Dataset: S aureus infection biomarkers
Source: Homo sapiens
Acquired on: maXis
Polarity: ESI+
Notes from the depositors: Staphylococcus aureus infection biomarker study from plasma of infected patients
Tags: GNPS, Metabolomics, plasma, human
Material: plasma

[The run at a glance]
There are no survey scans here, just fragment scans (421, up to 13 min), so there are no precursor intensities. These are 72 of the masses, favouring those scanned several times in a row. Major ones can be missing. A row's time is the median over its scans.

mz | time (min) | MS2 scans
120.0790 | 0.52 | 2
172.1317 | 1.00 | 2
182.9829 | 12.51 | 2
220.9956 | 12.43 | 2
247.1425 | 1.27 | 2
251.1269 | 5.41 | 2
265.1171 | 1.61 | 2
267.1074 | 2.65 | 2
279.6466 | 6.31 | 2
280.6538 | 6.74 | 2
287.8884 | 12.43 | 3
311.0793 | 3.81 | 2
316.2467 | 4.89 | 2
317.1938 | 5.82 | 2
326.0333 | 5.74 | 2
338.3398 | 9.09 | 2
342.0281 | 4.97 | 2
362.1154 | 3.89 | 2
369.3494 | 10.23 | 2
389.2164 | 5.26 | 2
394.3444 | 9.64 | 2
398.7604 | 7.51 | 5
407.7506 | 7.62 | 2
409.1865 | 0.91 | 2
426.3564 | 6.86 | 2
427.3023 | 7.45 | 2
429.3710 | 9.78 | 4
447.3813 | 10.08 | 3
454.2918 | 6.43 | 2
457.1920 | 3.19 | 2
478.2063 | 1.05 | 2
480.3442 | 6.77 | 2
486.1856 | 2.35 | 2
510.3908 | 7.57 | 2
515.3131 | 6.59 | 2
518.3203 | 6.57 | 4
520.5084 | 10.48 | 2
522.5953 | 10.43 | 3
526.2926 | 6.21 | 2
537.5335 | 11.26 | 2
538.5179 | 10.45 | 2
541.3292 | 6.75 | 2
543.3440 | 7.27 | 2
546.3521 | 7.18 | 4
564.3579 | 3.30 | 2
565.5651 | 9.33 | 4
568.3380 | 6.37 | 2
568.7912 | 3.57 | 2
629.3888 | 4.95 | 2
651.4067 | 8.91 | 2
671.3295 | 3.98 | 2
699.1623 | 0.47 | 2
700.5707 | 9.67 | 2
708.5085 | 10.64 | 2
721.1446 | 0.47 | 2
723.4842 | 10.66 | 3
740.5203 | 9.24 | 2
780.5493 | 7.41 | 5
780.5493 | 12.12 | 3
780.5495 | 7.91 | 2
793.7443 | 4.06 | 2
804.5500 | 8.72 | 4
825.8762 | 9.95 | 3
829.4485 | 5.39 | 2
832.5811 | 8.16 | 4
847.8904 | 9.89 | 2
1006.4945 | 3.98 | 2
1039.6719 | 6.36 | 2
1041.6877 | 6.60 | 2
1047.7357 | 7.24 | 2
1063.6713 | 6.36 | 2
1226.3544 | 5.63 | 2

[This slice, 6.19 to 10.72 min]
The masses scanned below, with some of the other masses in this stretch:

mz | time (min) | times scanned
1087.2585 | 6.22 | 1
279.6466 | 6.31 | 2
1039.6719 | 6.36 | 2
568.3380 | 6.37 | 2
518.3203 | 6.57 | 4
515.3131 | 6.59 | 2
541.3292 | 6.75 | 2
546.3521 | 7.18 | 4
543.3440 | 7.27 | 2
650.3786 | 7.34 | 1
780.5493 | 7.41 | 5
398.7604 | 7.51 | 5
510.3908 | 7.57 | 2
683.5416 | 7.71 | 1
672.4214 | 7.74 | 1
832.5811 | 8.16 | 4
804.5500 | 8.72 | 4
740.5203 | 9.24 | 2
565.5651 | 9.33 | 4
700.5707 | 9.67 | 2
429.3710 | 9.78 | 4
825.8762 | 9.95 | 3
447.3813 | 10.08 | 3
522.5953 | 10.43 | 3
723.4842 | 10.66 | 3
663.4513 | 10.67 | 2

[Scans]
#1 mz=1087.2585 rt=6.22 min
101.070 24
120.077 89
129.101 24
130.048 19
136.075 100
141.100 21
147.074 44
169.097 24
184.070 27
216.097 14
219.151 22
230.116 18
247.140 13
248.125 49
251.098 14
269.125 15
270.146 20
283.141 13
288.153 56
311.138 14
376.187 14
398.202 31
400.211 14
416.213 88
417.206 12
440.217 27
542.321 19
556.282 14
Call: By mass alone: 147.074 C5H11N2O3+, 101.070 C4H9N2O+. No formula scored well. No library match.

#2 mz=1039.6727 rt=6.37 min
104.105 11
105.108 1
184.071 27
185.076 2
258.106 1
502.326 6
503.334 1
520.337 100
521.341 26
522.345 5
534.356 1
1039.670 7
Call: Best ion formula, uncertain: C52H101N2O14P2+. Much of the strong signal is not assigned to this ion.

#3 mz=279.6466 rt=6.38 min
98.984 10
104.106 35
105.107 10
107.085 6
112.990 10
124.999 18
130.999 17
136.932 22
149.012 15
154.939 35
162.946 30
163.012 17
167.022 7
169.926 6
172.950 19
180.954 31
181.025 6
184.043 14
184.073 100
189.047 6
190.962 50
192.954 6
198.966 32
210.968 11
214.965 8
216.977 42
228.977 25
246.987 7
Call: No formula scored well. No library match.

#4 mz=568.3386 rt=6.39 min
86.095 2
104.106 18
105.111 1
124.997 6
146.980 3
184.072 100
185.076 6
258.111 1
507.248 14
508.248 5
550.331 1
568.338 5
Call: Probably LPC 22:6, C30H50NO7P, as [M+H]+. Estimated probability 0.86.
Annotated peaks: 104.106 = C5H14NO+ | 568.338 = C30H51NO7P+ (precursor)

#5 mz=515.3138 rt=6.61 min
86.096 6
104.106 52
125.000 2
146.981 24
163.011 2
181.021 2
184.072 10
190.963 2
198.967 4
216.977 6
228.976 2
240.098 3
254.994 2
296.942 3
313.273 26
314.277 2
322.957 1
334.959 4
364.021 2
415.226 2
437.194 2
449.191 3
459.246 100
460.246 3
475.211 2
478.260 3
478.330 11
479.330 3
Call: Mass differences fit C4H8 to 459.246. By mass alone: 104.106 C5H14NO+, 86.096 C5H12N+. No formula scored well. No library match.

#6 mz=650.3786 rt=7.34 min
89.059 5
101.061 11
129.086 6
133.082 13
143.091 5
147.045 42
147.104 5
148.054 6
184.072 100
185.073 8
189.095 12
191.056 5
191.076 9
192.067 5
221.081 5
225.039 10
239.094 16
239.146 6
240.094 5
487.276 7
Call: Formula only (level 4): ion C35H57NO8P+; adduct uncertain.

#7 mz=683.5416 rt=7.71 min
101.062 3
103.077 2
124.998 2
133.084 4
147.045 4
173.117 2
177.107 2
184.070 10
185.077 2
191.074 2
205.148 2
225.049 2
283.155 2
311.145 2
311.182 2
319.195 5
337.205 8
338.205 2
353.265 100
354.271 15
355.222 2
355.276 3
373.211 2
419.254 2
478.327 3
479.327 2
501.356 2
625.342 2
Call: Ion formula C38H76NaO8+; adduct and structure open. Estimated probability 0.95.

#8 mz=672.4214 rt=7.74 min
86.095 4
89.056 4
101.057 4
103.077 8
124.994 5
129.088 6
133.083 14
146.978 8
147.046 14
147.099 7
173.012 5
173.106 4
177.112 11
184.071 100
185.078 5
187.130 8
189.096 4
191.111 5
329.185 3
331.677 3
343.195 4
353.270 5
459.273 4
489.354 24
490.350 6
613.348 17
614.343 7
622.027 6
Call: Best ion formula, uncertain: C33H64NNaO9P+. Estimated probability 0.63.
Annotated peaks: 86.095 = C5H12N+ | 147.099 = C7H15O3+ | 187.130 = C10H19O3+

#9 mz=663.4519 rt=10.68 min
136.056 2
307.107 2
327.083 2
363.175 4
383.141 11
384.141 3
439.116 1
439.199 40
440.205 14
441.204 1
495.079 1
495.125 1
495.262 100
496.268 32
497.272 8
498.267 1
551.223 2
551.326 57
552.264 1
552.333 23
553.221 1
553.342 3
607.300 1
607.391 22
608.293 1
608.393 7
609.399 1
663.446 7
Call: Ion formula C42H64O4P+; adduct and structure open. Estimated probability 0.95. Class: Organic phosphoric acids and derivatives.
Annotated peaks: 439.199 = C26H32O4P+ | 495.262 = C30H40O4P+ | 551.326 = C34H48O4P+ | 607.391 = C38H56O4P+ (loss of C4H8) | 663.446 = C42H64O4P+ (precursor)

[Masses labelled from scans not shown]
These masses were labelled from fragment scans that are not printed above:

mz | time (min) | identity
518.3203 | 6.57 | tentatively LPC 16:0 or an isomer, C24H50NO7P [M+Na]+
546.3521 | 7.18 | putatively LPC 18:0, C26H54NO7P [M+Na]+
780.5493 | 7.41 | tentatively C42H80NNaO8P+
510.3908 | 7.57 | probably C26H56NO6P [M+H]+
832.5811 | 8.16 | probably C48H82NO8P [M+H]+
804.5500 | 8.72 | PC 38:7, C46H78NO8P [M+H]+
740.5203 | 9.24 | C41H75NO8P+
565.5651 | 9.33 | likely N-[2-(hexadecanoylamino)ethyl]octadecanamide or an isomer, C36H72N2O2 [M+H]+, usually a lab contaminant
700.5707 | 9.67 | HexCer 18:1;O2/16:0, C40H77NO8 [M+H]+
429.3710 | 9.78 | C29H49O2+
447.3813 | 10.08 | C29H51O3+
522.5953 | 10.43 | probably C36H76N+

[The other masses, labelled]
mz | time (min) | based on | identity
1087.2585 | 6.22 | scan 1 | unknown
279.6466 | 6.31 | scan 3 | unknown
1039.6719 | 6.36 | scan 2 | tentatively C52H101N2O14P2+ (the spectrum may be mixed)
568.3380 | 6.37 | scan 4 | likely LPC 22:6, C30H50NO7P [M+H]+
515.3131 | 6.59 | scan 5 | unknown
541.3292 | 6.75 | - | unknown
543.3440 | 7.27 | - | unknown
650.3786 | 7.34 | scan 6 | C35H57NO8P+
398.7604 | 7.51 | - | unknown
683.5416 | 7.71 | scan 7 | C38H76NaO8+
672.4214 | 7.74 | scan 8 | tentatively C33H64NNaO9P+
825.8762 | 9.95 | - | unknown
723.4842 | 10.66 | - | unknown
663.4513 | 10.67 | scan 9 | C42H64O4P+